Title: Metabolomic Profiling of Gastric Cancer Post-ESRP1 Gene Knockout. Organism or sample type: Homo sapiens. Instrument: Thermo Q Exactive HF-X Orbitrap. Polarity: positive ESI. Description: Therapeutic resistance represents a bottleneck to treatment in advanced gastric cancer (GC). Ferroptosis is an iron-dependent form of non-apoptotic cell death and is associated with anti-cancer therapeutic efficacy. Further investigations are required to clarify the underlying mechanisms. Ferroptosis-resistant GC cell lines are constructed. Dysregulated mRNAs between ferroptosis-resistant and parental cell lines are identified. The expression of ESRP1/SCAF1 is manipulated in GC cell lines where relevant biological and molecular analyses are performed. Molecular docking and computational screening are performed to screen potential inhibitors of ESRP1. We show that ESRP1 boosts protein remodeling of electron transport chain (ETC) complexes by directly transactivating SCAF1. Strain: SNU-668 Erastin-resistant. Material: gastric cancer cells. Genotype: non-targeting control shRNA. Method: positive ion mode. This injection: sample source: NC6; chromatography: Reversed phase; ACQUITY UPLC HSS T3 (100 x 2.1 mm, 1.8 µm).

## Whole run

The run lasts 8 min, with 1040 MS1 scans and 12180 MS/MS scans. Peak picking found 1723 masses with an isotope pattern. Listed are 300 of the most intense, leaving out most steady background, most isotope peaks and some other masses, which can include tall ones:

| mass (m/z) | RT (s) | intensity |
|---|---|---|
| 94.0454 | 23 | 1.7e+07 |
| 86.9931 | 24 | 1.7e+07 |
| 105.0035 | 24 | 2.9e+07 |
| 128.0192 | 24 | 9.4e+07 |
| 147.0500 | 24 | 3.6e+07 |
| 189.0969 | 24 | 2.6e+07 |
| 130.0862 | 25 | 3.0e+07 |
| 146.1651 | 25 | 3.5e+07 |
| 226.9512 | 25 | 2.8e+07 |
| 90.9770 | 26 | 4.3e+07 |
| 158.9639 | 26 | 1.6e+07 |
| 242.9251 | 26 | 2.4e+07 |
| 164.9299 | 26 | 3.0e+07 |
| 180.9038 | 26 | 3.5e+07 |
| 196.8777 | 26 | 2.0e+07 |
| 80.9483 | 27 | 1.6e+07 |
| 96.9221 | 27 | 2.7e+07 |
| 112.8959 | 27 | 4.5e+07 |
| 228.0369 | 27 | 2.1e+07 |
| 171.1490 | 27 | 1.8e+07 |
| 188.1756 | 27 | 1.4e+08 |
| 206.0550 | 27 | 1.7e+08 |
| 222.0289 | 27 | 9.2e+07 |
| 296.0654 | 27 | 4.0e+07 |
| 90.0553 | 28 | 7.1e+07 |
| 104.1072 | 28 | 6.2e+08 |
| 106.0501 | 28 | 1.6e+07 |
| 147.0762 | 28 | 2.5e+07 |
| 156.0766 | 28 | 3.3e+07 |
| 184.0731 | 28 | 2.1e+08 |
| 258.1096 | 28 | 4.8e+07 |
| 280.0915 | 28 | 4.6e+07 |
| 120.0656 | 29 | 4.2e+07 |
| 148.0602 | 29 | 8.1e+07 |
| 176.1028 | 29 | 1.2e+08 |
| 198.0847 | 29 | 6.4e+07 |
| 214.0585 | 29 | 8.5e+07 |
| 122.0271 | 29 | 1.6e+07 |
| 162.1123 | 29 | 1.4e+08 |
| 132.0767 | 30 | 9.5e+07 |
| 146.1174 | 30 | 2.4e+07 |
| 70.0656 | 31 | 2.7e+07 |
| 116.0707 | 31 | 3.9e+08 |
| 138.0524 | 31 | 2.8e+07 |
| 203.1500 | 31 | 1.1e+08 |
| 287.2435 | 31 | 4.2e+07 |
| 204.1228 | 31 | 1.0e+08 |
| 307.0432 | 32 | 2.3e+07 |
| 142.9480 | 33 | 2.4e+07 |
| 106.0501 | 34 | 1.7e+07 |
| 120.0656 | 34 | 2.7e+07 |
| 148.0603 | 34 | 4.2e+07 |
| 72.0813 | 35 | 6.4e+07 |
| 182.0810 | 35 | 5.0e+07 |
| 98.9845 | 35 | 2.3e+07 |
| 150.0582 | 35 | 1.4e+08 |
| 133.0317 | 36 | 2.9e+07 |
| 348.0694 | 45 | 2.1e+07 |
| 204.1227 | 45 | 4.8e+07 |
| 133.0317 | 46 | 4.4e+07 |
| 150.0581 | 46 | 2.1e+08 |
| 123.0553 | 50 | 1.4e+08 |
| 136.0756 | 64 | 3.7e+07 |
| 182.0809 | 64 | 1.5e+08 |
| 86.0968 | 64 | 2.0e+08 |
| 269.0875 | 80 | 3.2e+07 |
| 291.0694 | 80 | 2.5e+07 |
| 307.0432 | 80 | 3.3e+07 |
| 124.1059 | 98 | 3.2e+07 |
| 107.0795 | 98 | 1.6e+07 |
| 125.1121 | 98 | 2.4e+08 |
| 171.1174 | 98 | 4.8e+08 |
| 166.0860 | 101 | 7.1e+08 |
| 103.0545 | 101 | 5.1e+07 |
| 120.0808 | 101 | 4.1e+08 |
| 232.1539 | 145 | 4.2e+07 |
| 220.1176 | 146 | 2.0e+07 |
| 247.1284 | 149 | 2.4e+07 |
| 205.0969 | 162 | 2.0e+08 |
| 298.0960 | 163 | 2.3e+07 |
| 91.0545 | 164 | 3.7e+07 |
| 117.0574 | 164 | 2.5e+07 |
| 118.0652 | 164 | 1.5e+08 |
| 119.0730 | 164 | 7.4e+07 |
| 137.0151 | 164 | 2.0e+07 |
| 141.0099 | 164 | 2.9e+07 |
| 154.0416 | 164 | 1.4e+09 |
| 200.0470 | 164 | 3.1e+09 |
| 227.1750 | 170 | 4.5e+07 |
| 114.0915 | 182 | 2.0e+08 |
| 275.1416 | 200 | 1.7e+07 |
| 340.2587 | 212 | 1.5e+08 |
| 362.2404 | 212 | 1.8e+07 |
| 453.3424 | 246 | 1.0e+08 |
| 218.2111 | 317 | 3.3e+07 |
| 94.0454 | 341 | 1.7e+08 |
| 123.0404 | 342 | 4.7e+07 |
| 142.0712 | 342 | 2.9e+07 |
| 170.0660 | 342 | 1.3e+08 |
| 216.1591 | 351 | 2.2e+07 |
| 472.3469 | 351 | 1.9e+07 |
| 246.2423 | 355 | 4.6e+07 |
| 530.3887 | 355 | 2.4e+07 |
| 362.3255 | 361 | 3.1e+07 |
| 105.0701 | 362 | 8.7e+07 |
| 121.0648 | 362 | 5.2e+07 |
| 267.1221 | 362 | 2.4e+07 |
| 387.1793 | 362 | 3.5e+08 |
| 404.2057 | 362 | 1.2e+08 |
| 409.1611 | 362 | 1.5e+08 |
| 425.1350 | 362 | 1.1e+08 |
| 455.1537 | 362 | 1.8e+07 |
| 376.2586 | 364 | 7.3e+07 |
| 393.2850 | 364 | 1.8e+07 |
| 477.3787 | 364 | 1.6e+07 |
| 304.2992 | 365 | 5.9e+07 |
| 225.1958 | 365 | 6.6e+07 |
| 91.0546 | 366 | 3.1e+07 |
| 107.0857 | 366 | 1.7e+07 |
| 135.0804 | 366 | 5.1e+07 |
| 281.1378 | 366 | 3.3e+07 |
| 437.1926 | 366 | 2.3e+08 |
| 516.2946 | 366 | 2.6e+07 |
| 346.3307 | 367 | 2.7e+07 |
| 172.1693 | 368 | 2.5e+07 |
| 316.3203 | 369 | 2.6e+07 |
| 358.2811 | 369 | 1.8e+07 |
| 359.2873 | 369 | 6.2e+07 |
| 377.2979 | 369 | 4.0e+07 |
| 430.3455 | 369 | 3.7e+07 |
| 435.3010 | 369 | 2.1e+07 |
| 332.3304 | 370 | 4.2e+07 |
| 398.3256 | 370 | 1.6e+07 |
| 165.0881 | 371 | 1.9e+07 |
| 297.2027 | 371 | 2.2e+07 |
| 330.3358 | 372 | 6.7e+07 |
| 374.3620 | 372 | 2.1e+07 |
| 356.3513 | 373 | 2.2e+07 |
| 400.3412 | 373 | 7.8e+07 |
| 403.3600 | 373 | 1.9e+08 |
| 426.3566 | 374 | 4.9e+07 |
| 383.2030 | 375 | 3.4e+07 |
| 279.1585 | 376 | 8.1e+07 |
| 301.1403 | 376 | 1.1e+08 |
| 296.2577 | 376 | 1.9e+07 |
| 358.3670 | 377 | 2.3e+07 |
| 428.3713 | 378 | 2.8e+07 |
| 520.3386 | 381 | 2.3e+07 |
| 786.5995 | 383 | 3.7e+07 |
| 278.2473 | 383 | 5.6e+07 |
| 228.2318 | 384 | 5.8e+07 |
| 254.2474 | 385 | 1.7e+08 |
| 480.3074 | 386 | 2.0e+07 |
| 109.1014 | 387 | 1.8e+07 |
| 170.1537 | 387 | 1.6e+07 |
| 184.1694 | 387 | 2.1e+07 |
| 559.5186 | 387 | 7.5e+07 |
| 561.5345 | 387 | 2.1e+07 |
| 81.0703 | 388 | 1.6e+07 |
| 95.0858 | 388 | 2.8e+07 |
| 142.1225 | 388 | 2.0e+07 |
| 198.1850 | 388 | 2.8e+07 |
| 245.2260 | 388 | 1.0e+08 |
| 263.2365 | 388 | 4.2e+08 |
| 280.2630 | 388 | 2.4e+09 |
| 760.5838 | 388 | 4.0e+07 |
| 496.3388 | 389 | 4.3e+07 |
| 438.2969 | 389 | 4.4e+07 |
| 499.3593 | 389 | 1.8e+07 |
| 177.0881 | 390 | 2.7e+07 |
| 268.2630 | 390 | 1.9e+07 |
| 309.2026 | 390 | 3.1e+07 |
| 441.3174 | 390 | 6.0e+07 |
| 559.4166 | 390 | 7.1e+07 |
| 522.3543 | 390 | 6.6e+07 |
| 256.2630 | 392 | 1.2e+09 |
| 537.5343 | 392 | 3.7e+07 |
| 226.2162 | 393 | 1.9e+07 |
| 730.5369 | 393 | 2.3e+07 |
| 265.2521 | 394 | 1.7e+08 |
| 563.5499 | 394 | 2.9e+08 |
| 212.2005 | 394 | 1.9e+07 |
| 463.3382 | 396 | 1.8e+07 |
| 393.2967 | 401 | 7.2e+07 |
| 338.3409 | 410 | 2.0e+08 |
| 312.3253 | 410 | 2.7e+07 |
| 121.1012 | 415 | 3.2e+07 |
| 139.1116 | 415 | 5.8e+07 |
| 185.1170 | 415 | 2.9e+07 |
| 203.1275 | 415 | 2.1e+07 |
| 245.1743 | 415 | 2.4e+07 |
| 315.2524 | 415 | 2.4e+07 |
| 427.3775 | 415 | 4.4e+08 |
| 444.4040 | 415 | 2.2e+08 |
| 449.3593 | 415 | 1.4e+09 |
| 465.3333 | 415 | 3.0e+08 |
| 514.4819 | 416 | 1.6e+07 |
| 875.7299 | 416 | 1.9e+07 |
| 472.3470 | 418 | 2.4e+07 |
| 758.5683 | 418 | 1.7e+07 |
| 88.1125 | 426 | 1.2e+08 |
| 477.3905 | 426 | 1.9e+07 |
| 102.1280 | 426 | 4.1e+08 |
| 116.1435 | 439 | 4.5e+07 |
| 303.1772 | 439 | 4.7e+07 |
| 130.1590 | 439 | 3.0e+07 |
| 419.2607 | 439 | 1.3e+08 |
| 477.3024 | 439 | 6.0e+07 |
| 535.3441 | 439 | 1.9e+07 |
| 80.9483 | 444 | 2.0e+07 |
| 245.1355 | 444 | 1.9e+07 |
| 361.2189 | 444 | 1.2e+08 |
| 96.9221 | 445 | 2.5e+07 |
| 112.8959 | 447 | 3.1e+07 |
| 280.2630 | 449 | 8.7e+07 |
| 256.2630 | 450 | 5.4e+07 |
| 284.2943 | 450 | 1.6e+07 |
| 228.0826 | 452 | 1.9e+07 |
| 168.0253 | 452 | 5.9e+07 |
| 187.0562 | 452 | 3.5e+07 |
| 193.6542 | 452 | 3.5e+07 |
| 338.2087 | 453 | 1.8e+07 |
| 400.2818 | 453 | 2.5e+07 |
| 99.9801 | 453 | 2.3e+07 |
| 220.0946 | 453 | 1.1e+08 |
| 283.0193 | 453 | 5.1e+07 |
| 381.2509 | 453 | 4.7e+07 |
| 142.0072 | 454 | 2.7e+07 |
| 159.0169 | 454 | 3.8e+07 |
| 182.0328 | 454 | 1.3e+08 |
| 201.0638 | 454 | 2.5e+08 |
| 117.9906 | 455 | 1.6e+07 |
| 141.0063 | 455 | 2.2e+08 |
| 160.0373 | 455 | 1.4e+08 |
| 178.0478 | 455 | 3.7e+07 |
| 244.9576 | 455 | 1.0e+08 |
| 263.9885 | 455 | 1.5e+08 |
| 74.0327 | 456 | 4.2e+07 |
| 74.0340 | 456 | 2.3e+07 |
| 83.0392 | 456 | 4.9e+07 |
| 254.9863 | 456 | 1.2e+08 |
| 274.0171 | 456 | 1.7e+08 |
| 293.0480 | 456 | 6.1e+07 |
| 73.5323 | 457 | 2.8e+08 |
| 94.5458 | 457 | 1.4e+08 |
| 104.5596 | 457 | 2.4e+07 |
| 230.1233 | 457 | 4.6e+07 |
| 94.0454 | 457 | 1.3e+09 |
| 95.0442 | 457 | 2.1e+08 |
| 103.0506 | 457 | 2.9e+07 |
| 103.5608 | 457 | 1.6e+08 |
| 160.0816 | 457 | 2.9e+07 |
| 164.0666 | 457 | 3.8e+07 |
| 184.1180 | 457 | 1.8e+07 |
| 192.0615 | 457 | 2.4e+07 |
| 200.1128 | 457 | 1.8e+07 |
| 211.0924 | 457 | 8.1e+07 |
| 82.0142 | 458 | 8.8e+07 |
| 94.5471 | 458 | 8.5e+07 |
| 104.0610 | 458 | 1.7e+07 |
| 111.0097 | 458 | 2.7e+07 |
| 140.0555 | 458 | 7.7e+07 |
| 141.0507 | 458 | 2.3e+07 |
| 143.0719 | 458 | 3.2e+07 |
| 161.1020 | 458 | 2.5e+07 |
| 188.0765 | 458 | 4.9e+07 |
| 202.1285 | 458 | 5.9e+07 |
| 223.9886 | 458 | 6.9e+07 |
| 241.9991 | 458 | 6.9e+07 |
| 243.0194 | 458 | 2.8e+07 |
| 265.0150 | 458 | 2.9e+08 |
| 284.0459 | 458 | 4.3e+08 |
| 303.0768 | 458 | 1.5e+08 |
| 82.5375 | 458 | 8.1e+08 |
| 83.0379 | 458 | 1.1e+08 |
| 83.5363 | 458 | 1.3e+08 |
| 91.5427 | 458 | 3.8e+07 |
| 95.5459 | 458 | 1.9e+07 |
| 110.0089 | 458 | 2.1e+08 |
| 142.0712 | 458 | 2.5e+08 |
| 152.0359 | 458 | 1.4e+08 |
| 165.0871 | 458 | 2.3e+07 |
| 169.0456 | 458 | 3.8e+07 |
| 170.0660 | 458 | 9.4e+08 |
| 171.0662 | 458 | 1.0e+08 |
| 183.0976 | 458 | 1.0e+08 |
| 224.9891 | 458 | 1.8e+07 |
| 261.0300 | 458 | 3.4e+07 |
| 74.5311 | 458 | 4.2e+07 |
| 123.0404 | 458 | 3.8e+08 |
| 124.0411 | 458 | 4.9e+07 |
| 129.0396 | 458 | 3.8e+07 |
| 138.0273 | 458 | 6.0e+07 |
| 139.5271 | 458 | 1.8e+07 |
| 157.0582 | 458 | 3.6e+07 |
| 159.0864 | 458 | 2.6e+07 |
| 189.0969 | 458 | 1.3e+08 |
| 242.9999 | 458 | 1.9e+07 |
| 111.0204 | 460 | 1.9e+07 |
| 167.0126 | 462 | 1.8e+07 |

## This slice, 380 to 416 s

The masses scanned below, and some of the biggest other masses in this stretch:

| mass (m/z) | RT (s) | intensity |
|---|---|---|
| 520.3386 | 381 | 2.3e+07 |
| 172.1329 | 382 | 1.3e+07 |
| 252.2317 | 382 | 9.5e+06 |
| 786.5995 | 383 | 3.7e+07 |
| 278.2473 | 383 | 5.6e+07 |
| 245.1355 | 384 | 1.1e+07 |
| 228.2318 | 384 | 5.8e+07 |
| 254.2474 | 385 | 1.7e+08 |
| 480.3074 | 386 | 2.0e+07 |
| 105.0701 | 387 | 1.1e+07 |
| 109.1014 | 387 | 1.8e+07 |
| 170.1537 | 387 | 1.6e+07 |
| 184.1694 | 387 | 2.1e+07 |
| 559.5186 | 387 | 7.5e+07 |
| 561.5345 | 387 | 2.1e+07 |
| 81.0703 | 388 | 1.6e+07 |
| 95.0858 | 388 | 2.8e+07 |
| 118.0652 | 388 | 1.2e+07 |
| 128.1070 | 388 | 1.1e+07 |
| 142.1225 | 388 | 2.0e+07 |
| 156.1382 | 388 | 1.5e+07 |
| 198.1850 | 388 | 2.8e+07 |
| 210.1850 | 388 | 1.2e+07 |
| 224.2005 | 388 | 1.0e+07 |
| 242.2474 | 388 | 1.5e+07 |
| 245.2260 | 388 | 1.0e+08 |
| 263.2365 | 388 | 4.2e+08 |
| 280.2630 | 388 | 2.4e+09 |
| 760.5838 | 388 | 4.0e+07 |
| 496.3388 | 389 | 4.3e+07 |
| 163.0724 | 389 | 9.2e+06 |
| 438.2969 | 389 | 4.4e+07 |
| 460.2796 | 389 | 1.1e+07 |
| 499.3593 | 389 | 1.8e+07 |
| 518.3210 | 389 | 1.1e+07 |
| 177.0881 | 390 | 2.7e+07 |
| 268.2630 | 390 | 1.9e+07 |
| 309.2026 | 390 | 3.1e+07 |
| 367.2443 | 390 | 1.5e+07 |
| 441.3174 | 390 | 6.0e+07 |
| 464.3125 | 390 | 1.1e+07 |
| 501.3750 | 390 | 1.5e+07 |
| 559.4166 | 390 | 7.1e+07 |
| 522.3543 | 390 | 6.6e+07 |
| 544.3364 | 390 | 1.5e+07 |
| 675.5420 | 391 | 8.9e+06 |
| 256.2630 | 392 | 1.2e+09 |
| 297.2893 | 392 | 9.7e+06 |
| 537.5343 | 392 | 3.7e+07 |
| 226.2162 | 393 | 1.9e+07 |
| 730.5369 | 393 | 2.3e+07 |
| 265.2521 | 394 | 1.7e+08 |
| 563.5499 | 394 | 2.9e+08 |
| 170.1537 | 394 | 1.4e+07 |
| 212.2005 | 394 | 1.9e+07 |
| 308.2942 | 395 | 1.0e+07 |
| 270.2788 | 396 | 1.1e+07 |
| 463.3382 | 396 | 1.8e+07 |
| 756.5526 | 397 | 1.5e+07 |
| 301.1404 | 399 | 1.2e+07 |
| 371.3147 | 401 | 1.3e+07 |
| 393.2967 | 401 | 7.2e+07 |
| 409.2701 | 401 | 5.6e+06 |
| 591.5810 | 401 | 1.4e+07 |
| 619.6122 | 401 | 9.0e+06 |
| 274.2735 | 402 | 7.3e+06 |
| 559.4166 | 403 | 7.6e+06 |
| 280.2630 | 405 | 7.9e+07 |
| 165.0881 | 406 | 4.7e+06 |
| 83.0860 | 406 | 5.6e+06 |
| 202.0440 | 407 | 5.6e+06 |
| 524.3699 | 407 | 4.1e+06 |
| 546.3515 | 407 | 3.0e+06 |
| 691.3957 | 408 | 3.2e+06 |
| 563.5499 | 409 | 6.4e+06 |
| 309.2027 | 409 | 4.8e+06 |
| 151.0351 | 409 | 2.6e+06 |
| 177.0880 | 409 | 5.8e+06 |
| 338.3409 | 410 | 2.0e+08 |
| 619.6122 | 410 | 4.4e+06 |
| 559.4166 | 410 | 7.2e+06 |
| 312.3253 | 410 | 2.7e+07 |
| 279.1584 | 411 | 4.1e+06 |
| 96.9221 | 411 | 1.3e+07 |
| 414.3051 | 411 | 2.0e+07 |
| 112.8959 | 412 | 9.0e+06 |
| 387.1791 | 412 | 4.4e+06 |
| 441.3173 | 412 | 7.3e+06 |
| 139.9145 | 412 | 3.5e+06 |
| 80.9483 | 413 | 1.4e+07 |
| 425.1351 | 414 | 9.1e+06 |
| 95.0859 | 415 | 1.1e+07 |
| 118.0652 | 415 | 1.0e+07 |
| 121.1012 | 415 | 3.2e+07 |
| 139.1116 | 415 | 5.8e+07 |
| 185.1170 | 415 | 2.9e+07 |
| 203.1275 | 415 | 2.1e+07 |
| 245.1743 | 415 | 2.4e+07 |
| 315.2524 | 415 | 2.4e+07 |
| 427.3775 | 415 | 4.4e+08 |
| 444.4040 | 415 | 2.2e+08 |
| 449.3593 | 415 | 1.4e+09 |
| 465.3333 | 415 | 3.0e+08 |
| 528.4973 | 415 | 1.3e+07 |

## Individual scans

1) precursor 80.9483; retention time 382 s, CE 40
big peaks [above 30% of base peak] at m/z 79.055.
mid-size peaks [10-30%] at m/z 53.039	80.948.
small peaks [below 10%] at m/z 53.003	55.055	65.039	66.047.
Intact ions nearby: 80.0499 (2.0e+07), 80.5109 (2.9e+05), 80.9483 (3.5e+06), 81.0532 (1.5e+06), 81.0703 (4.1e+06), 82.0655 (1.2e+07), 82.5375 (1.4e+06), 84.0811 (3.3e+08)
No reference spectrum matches. Formula: undetermined. The spectrum may be mixed.

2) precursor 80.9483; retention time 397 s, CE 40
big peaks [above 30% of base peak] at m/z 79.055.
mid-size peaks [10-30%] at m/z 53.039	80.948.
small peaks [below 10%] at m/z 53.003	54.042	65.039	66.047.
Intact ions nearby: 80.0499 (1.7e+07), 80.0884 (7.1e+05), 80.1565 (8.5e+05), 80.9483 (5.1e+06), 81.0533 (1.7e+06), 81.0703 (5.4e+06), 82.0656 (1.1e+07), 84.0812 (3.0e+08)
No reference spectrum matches. Formula: undetermined. The spectrum may be mixed.

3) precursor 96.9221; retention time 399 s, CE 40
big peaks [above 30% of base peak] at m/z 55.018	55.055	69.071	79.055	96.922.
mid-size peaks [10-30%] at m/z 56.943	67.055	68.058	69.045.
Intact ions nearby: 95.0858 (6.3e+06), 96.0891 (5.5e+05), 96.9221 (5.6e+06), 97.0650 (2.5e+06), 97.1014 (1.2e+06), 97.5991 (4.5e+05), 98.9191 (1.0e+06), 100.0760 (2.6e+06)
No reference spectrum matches. Formula: undetermined.

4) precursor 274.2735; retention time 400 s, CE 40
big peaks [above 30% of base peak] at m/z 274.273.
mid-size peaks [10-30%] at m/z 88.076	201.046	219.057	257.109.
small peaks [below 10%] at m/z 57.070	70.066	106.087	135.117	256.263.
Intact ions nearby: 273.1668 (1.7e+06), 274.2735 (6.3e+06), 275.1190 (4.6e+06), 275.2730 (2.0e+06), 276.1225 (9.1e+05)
Ion formula C16H36NO2+; adduct and structure open. (p = 0.96).
Fragment ions: 57.070: C4H9+; 135.117: C10H15+; 274.273: precursor

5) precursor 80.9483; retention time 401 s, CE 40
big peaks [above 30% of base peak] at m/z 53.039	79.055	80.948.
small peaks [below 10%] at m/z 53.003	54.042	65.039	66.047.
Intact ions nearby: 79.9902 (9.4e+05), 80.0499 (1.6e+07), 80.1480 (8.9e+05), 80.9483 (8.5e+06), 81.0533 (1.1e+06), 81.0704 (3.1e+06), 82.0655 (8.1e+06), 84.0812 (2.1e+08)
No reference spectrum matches. Formula: undetermined.

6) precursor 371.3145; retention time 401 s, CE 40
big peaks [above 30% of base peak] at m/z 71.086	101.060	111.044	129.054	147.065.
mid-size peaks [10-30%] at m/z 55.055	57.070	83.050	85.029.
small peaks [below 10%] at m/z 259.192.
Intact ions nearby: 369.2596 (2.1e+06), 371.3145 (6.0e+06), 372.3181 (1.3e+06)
Putatively Di(2-ethylhexyl) adipate (C22H42O4, [M+H]+): CCCCC(CC)COC(=O)CCCCC(=O)OCC(CC)CCCC. Compound class: Lipids and lipid-like molecules > Fatty Acyls.
Fragment ions: 55.055: C4H7+; 57.070: C4H9+; 71.086: C5H11+; 83.050: C5H7O+; 101.060: C5H9O2+; 111.044: C6H7O2+; 129.054: C6H9O3+; 147.065: C6H11O4+; 259.192: C14H27O4+

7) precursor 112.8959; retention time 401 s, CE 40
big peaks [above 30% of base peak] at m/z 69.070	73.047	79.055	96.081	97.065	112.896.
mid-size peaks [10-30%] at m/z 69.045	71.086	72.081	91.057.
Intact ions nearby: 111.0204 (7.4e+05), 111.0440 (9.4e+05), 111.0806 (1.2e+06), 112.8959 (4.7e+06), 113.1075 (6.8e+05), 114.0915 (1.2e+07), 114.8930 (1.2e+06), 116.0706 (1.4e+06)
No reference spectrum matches. Formula: undetermined.

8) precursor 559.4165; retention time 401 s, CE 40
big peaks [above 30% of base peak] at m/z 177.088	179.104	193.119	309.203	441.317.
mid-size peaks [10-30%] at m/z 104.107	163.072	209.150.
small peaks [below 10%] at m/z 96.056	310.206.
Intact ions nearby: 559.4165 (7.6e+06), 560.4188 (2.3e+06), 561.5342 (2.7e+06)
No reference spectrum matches. Formula: undetermined. Fragments with one fitting formula: 104.107 C5H14NO+, 96.056 C4H6N3+.

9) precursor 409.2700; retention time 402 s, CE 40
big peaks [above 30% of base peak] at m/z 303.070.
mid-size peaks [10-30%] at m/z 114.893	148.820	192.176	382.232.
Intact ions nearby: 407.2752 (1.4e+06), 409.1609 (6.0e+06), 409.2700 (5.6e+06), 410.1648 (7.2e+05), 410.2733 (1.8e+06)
Comes out with scan 6, and the two masses fit one molecule, C22H42O4, as [M+H]+ there and [M+K]+ here. That would make the ion C22H42KO4+.

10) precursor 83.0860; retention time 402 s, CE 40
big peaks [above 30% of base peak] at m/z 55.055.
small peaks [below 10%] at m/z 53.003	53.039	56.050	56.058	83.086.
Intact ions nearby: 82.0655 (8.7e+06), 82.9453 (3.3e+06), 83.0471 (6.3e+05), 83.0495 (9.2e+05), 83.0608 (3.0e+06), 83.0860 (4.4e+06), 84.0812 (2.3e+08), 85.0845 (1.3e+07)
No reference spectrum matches. Formula: undetermined. Precursor loses C2H4 to 55.055. Fragments with one fitting formula: 55.055 C4H7+. The spectrum may be mixed.

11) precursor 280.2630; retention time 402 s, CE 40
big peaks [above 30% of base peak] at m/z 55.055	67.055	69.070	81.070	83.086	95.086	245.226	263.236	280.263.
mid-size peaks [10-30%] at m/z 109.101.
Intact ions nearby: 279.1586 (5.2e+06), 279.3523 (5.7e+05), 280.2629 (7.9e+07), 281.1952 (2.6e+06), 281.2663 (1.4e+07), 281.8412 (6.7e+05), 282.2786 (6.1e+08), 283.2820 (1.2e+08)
Tentatively the lipid FA 18:2 amide (C18H33NO, [M+H]+). (p = 0.66).
Fragment ions: 55.055: C4H7+; 67.055: C5H7+; 69.070: C5H9+; 81.070: C6H9+; 83.086: C6H11+; 95.086: C7H11+; 109.101: C8H13+; 263.236: C18H31O+ (NH3 lost); 280.263: precursor

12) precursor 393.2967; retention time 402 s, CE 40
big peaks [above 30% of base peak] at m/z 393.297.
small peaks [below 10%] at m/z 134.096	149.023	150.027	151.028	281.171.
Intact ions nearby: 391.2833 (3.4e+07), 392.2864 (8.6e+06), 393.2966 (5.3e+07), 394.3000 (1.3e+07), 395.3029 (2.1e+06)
Elutes with scan 6, and the two masses fit one molecule, C22H42O4, as [M+H]+ there and [M+Na]+ here. Likely Di(2-ethylhexyl) adipate, CCCCC(CC)COC(=O)CCCCC(=O)OCC(CC)CCCC (C22H42O4, [M+Na]+).

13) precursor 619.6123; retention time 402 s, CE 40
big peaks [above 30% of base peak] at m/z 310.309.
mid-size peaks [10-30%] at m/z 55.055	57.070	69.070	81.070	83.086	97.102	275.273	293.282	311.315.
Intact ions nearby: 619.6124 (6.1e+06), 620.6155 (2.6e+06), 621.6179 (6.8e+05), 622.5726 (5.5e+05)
Ion formula probably C40H79N2O2+.

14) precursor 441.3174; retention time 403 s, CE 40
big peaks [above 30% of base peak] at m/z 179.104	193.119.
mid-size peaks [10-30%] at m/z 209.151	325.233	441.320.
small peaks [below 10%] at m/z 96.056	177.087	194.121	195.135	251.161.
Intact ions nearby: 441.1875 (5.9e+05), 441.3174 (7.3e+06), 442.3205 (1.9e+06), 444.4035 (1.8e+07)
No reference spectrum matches. Candidate ion formulas, none certain: C21H41N6O4+, score 0.08. Fragments with one fitting formula: 96.056 C4H6N3+.

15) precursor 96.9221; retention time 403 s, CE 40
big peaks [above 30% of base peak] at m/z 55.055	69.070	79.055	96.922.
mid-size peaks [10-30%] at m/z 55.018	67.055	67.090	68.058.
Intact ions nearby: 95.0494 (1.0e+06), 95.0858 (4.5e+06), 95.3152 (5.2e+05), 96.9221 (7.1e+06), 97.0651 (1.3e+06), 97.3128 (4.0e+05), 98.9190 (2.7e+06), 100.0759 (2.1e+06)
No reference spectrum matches. Formula: undetermined.

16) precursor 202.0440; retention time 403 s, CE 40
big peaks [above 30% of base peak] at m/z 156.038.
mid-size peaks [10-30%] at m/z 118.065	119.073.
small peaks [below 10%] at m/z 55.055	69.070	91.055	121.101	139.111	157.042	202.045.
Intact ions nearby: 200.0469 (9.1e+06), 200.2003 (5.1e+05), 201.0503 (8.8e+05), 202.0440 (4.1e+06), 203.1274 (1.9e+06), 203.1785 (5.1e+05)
Ion formula C9H11ClNO2+; adduct and structure open. What was isolated is the M+2 isotope of that ion.

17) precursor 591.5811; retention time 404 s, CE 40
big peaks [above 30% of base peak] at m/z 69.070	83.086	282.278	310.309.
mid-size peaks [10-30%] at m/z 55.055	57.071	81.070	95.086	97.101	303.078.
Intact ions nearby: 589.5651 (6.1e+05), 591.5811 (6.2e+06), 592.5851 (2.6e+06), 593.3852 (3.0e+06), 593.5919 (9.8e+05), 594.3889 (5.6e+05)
Ion formula probably C38H75N2O2+. (p = 0.67).
Fragment ions: 55.055: C4H7+; 57.071: C4H9+; 69.070: C5H9+; 81.070: C6H9+; 83.086: C6H11+; 95.086: C7H11+; 97.101: C7H13+

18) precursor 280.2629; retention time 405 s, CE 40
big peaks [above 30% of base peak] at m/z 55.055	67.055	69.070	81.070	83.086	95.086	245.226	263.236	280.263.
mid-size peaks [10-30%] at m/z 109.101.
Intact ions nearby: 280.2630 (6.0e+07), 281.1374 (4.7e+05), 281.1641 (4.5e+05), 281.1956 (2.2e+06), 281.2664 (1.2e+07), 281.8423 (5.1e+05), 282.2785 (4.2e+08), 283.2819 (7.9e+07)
Tentatively the lipid FA 18:2 amide (C18H33NO, [M+H]+). (p = 0.66).
Fragment ions: 55.055: C4H7+; 67.055: C5H7+; 69.070: C5H9+; 81.070: C6H9+; 83.086: C6H11+; 95.086: C7H11+; 109.101: C8H13+; 263.236: C18H31O+ (NH3 lost); 280.263: precursor

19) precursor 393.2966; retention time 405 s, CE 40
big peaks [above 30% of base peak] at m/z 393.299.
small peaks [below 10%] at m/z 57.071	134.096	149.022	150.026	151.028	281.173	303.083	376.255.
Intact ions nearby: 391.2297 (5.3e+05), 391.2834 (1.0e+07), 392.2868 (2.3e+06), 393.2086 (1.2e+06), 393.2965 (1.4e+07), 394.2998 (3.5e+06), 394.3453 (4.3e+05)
Elutes with scan 6, and the two masses fit one molecule, C22H42O4, as [M+H]+ there and [M+Na]+ here. So this ion is probably C22H42NaO4+.

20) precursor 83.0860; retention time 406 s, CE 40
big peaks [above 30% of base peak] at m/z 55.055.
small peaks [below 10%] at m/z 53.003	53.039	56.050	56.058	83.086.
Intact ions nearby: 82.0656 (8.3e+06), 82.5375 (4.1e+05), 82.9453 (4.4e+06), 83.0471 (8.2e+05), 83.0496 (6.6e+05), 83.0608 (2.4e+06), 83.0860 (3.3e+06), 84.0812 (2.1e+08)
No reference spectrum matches. Formula: undetermined. Precursor loses C2H4 to 55.055. Fragments with one fitting formula: 55.055 C4H7+. The spectrum may be mixed.

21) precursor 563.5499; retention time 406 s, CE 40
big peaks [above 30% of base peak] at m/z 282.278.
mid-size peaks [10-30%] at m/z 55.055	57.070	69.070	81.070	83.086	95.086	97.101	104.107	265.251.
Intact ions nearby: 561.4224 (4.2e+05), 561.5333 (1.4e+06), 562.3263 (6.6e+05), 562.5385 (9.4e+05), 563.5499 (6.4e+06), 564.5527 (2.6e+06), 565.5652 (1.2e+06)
Ion formula C36H71N2O2+; adduct and structure open. (p = 0.94). Likely class: Fatty Acyls.
Fragment ions: 55.055: C4H7+; 57.070: C4H9+; 69.070: C5H9+; 81.070: C6H9+; 83.086: C6H11+; 95.086: C7H11+; 97.101: C7H13+; 104.107: C5H14NO+

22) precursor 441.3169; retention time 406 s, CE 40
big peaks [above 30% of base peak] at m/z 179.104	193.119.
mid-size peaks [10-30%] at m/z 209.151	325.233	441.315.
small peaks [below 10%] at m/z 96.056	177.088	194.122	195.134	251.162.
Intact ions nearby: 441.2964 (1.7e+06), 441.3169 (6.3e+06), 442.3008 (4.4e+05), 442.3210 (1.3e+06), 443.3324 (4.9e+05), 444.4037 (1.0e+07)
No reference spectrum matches. Candidate ion formulas, none certain: C21H41N6O4+, score 0.09. Fragments with one fitting formula: 96.056 C4H6N3+.

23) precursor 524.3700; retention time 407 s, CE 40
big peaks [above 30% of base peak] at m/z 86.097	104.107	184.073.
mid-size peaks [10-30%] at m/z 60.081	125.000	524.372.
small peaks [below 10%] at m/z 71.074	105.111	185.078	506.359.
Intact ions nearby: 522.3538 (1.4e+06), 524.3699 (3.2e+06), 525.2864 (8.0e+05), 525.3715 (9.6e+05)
lysophosphatidylcholine; LPC 18:0; C26H54NO7P; [M+H]+.
Fragment ions: 60.081: C3H10N+; 86.097: C5H12N+; 104.107: C5H14NO+; 125.000: C2H6O4P+; 184.073: C5H15NO4P+; 506.359: C26H53NO6P+ (H2O lost); 524.372: precursor

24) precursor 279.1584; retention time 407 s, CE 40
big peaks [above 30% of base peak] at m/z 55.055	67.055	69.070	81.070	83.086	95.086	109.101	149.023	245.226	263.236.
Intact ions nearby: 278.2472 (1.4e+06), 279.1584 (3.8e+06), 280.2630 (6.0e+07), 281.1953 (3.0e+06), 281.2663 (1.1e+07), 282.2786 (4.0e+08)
Likely formula C16H22O4 ([M+H]+, ion C16H23O4+). (p = 0.98).
Fragment ions: 55.055: C4H7+; 67.055: C5H7+; 69.070: C5H9+; 81.070: C6H9+; 83.086: C6H11+; 95.086: C7H11+; 109.101: C8H13+; 149.023: C8H5O3+

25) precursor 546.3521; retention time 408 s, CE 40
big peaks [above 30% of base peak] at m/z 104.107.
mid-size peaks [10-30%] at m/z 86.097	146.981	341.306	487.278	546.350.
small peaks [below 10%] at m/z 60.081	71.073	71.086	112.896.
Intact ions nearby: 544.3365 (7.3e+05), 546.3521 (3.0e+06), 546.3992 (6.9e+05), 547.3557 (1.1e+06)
Appears at about the same time as scan 23, and the two masses fit one molecule, C26H54NO7P, as [M+H]+ there and [M+Na]+ here. That would make the ion C26H54NNaO7P+.
Fragment ions: 60.081: C3H10N+; 86.097: C5H12N+; 104.107: C5H14NO+; 146.981: C2H5NaO4P+; 341.306: C21H41O3+; 546.350: precursor

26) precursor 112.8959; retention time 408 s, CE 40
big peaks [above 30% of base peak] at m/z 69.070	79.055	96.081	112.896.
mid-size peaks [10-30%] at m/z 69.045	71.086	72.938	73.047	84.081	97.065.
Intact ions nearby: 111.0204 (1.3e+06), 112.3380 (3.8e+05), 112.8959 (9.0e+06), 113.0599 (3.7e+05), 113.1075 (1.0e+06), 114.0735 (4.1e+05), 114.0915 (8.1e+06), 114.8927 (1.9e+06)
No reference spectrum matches. Formula: undetermined.

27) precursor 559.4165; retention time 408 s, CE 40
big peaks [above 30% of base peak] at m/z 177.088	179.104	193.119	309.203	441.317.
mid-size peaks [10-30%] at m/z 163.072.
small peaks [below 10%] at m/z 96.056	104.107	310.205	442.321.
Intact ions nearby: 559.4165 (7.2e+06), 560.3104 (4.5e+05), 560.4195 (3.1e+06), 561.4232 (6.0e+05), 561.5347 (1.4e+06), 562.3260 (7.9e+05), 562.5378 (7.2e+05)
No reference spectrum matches. Formula: undetermined. Fragments with one fitting formula: 104.107 C5H14NO+, 96.056 C4H6N3+.

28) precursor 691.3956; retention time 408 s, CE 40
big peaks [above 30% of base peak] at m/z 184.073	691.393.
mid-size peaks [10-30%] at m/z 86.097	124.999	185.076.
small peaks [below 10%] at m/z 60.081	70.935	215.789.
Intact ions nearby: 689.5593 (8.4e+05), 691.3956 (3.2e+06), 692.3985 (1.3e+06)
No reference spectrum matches. Formula: undetermined. Fragments with one fitting formula: 86.097 C5H12N+, 60.081 C3H10N+.

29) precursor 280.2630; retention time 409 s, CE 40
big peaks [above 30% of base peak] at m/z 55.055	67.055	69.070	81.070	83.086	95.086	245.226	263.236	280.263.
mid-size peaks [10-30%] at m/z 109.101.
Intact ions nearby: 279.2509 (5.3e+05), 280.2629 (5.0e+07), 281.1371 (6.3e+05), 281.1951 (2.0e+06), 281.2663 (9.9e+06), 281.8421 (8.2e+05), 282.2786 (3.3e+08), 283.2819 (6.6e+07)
Tentatively the lipid FA 18:2 amide (C18H33NO, [M+H]+). (p = 0.66).
Fragment ions: 55.055: C4H7+; 67.055: C5H7+; 69.070: C5H9+; 81.070: C6H9+; 83.086: C6H11+; 95.086: C7H11+; 109.101: C8H13+; 245.226: C18H29+ (H2O + NH3 lost); 263.236: C18H31O+ (NH3 lost); 280.263: precursor

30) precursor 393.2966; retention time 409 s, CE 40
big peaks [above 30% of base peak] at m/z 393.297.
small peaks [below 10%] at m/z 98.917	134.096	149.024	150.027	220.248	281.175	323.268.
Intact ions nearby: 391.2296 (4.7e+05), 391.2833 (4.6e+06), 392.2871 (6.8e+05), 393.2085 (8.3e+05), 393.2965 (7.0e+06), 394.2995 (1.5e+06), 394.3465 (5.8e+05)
Appears at about the same time as scan 6, and together they fit one molecule, C22H42O4, as [M+H]+ there and [M+Na]+ here. So this ion is probably C22H42NaO4+.

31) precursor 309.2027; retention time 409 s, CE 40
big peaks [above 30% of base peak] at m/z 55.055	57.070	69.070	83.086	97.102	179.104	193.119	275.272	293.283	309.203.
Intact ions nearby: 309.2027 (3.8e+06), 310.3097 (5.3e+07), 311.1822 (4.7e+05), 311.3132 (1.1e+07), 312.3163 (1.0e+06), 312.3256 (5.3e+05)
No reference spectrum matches. Formula: undetermined. Fragments with one fitting formula: 97.102 C7H13+, 83.086 C6H11+, 69.070 C5H9+, 57.070 C4H9+, 55.055 C4H7+.

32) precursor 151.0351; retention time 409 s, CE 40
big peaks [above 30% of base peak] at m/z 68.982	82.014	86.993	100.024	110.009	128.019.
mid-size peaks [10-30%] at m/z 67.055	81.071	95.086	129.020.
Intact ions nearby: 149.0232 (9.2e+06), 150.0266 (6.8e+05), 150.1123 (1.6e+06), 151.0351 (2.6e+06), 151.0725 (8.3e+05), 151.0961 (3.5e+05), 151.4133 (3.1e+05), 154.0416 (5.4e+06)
Probably not a sample metabolite as such: magnesium adduct ion, MgC5H7N2O2+. (p = 0.79)

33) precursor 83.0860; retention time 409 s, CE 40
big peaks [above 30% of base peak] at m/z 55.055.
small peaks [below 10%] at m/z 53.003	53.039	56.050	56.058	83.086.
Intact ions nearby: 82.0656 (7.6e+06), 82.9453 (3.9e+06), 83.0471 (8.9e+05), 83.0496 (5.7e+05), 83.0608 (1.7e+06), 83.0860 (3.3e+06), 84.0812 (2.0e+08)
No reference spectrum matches. Formula: undetermined. Precursor loses C2H4 to 55.055. Fragments with one fitting formula: 55.055 C4H7+. The spectrum may be mixed.

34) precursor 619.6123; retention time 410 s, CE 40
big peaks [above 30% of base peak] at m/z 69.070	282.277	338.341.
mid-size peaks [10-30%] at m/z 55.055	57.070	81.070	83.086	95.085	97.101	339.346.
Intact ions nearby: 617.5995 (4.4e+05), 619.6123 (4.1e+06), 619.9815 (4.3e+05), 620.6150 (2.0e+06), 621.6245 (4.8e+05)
Ion formula probably C40H79N2O2+. (p = 0.59).
Fragment ions: 55.055: C4H7+; 57.070: C4H9+; 69.070: C5H9+; 81.070: C6H9+; 83.086: C6H11+; 95.085: C7H11+; 97.101: C7H13+; 338.341: C22H44NO+

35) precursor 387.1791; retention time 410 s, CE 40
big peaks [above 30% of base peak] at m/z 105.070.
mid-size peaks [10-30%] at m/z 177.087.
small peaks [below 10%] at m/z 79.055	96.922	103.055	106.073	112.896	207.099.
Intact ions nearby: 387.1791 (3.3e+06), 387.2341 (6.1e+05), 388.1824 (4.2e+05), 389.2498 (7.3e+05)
[M+H]+ of C22H26O6; best candidate, uncertain: Cc1ccc(C2OC3COC(c4ccc(C)cc4)OC3C(C(O)CO)O2)cc1. (p = 0.58).
Fragment ions: 105.070: C8H9+
Structure candidates for C22H26O6 [M+H]+, most likely first: Cc1ccc(C2OC3COC(c4ccc(C)cc4)OC3C(C(O)CO)O2)cc1: 58%; something else: 42%

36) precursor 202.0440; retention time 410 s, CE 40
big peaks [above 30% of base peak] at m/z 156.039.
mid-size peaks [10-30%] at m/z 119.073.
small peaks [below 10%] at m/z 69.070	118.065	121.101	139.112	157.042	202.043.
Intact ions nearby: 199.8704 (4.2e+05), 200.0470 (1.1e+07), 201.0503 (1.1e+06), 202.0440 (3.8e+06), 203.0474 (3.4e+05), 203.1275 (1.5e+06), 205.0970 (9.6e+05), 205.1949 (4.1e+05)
Ion formula C9H11ClNO2+; adduct and structure open. What was isolated is the M+2 isotope of that ion.

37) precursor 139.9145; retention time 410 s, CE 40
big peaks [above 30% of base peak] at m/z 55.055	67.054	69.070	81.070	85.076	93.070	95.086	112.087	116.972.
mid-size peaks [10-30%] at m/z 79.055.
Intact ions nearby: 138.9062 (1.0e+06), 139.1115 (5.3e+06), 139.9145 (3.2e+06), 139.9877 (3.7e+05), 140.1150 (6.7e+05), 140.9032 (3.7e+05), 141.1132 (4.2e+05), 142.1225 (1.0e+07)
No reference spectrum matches. Formula: undetermined.

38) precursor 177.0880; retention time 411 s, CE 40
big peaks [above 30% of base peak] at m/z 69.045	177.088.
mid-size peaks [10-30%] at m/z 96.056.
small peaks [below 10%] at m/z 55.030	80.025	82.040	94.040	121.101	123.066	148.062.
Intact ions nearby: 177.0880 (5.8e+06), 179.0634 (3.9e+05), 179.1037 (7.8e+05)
Likely formula C7H8N6 ([M+H]+, ion C7H9N6+). (p = 0.79).
Fragment ions: 55.030: C2H3N2+; 69.045: C3H5N2+; 80.025: C3H2N3+ (C4H7N3 lost); 82.040: C3H4N3+ (C4H5N3 lost); 94.040: C4H4N3+ (C3H5N3 lost); 96.056: C4H6N3+ (C3H3N3 lost); 123.066: C5H7N4+ (C2H2N2 lost); 148.062: C6H6N5+ (CH3N lost); 177.088: precursor

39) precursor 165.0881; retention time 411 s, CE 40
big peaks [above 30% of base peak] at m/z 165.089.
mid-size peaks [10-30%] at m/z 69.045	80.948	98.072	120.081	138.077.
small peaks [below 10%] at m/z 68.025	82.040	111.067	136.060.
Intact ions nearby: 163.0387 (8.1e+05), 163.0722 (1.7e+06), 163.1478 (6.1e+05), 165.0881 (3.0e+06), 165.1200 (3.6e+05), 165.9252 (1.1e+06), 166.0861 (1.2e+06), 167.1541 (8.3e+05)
Ion formula probably C6H9N6+. The call may need more than this one scan. (p = 0.83).
Fragment ions: 69.045: C3H5N2+ (C3H4N4 lost); 82.040: C3H4N3+ (C3H5N3 lost); 98.072: C4H8N3+ (C2HN3 lost); 111.067: C4H7N4+ (C2H2N2 lost); 138.077: C5H8N5+ (HCN lost); 165.089: precursor

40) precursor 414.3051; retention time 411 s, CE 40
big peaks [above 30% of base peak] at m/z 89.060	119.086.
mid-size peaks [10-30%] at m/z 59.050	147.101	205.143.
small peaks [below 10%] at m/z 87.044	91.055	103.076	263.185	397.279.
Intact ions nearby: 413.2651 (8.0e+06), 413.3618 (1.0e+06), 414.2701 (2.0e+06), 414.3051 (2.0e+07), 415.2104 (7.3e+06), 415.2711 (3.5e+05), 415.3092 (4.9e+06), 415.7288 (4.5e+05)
Likely formula C19H40O8 ([M+NH4]+, ion C19H44NO8+). (p = 0.77).
Fragment ions: 59.050: C3H7O+; 87.044: C4H7O2+; 89.060: C4H9O2+; 91.055: C7H7+; 119.086: C9H11+; 147.101: C7H15O3+; 205.143: C10H21O4+; 397.279: C19H41O8+ (NH3 lost)

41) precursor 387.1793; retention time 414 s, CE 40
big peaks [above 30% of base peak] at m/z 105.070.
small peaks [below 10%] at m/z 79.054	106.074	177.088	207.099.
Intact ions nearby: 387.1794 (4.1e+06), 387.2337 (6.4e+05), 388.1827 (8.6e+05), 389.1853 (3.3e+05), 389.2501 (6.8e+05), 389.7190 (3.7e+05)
[M+H]+ of C22H26O6; best candidate, uncertain: Cc1ccc(C2OC3COC(c4ccc(C)cc4)OC3C(C(O)CO)O2)cc1. (p = 0.59).
Fragment ions: 105.070: C8H9+
Structure candidates for C22H26O6 [M+H]+, most likely first: Cc1ccc(C2OC3COC(c4ccc(C)cc4)OC3C(C(O)CO)O2)cc1: 59%; something else: 41%

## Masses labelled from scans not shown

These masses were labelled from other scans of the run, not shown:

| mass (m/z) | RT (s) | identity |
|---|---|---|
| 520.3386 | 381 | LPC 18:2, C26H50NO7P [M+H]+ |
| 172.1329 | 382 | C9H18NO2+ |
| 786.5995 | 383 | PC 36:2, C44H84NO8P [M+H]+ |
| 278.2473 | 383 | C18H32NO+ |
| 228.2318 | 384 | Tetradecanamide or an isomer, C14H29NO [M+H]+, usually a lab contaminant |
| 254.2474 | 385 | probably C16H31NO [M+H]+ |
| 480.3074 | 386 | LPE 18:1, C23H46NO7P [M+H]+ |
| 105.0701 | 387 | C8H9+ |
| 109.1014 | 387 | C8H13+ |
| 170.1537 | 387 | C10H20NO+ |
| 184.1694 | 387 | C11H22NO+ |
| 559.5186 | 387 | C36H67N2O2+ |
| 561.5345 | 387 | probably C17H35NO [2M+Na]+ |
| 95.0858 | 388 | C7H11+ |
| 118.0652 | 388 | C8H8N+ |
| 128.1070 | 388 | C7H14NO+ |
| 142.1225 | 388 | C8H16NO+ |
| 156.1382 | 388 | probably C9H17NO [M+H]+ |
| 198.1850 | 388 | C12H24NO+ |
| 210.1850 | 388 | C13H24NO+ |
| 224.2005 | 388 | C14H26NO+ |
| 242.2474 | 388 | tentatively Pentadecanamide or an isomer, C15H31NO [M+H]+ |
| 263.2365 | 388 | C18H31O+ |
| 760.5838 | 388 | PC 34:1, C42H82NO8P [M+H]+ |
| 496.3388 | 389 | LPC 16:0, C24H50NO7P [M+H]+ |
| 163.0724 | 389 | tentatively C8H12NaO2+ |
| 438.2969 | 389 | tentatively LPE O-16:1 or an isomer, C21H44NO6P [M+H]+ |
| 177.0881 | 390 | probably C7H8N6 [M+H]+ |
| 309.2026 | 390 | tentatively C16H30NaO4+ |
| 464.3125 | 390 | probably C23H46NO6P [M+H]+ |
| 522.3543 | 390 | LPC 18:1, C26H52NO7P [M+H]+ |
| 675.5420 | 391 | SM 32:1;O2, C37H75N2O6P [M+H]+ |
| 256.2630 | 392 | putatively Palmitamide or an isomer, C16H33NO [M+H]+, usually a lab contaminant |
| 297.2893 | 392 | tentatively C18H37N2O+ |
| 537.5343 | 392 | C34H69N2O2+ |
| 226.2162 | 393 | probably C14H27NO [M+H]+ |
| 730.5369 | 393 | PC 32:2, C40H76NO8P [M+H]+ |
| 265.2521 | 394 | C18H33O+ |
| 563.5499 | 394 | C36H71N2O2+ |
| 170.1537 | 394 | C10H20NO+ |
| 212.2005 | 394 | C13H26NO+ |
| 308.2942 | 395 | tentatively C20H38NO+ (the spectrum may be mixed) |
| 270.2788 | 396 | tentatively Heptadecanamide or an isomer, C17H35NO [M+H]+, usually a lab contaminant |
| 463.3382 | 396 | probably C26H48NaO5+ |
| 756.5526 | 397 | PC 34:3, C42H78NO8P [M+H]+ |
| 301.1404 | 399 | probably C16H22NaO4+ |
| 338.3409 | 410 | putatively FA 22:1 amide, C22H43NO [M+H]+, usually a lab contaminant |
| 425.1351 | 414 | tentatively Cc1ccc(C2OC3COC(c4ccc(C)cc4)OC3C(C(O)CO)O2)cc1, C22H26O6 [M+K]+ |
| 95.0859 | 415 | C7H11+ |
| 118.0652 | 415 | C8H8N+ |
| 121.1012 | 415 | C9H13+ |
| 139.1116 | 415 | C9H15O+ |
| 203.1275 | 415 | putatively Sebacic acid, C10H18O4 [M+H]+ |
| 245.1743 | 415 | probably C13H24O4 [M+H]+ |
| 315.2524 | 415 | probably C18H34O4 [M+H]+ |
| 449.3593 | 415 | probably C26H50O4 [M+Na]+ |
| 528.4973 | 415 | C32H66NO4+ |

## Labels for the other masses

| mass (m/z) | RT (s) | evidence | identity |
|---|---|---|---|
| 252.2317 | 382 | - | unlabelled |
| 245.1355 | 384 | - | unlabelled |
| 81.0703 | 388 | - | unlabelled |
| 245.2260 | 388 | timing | probably [M+H-H2O]+ of the molecule that gives 263.2365 (C18H30O) |
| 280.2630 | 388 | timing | probably [M+NH4]+ of the molecule that gives 263.2365 (C18H30O) |
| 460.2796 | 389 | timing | probably [M+Na]+ of the molecule that gives 438.2969 (tentatively LPE O-16:1 or an isomer) |
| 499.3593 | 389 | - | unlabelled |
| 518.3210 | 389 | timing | probably [M+Na]+ of the molecule that gives 496.3388 (LPC 16:0) |
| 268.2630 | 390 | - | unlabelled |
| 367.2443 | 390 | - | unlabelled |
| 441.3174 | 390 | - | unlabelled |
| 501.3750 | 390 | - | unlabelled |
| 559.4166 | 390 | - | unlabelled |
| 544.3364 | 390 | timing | probably [M+Na]+ of the molecule that gives 522.3543 (LPC 18:1) |
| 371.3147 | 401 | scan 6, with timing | probably [M+H]+ of the molecule that gives 393.2967 (likely Di(2-ethylhexyl) adipate), usually a lab contaminant |
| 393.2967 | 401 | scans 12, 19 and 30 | likely Di(2-ethylhexyl) adipate, C22H42O4 [M+Na]+, usually a lab contaminant |
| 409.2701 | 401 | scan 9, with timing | probably [M+K]+ of the molecule that gives 393.2967 (likely Di(2-ethylhexyl) adipate), usually a lab contaminant |
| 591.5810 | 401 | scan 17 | tentatively C38H75N2O2+ |
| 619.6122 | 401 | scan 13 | tentatively C40H79N2O2+ |
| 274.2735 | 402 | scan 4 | C16H36NO2+ |
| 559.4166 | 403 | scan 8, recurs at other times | unlabelled (perhaps background, or a peak's tail) |
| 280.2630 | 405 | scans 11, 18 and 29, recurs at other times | tentatively FA 18:2 amide, C18H33NO [M+H]+ (perhaps background, or a peak's tail) |
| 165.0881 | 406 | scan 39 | tentatively C6H9N6+ |
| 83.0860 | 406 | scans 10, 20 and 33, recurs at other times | unlabelled (perhaps background, or a peak's tail) |
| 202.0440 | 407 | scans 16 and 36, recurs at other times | perhaps an isotope peak of C9H11ClNO2+ (perhaps background, or a peak's tail) |
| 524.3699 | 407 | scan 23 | LPC 18:0, C26H54NO7P [M+H]+ |
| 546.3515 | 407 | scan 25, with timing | probably [M+Na]+ of the molecule that gives 524.3699 (LPC 18:0) |
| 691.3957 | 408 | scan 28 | unlabelled |
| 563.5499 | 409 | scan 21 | C36H71N2O2+ |
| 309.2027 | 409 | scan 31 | unlabelled |
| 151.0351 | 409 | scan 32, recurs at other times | probably a magnesium adduct ion (perhaps background, or a peak's tail) |
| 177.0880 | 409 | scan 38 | probably C7H8N6 [M+H]+ |
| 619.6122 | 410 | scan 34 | tentatively C40H79N2O2+ |
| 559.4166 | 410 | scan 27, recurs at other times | unlabelled (perhaps background, or a peak's tail) |
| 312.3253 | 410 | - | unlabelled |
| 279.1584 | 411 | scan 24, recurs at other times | probably C16H22O4 [M+H]+ (perhaps background, or a peak's tail) |
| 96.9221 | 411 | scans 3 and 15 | unlabelled |
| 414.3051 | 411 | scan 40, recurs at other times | probably C19H40O8 [M+NH4]+ (perhaps background, or a peak's tail) |
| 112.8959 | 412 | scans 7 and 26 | unlabelled |
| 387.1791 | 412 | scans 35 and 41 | tentatively Cc1ccc(C2OC3COC(c4ccc(C)cc4)OC3C(C(O)CO)O2)cc1, C22H26O6 [M+H]+ |
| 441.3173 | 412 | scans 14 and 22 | unlabelled |
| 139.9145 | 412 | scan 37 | unlabelled |
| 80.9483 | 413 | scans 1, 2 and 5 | unlabelled |
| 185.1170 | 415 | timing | probably [M+H-H2O]+ of the molecule that gives 203.1275 (putatively Sebacic acid) |
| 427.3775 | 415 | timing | probably [M+H]+ of the molecule that gives 449.3593 (C26H50O4) |
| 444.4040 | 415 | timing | probably [M+NH4]+ of the molecule that gives 449.3593 (C26H50O4) |
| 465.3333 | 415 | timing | probably [M+K]+ of the molecule that gives 449.3593 (C26H50O4) |

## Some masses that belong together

- At 388 s, 3 masses probably come from one molecule, C18H30O: 263.2365 [M+H]+, 280.2630 [M+NH4]+ and 245.2260 [M+H-H2O]+.
- At 389 s, 2 masses probably come from one molecule, LPC 16:0 (C24H50NO7P): 496.3388 [M+H]+ and 518.3210 [M+Na]+.
- At 389 s, 2 masses probably come from one molecule, tentatively LPE O-16:1 or an isomer (C21H44NO6P): 438.2969 [M+H]+ and 460.2796 [M+Na]+.
- At 390 s, 2 masses probably come from one molecule, LPC 18:1 (C26H52NO7P): 522.3543 [M+H]+ and 544.3364 [M+Na]+.
- At 401 s, 3 masses probably come from one molecule, likely Di(2-ethylhexyl) adipate (C22H42O4), usually a lab contaminant: 393.2967 [M+Na]+, 371.3147 [M+H]+ and 409.2701 [M+K]+.
- At 407 s, 2 masses probably come from one molecule, LPC 18:0 (C26H54NO7P): 524.3699 [M+H]+ and 546.3515 [M+Na]+.
- At 415 s, 2 masses probably come from one molecule, putatively Sebacic acid (C10H18O4): 203.1275 [M+H]+ and 185.1170 [M+H-H2O]+.
- At 415 s, 4 masses probably come from one molecule, C26H50O4: 449.3593 [M+Na]+, 427.3775 [M+H]+, 444.4040 [M+NH4]+ and 465.3333 [M+K]+.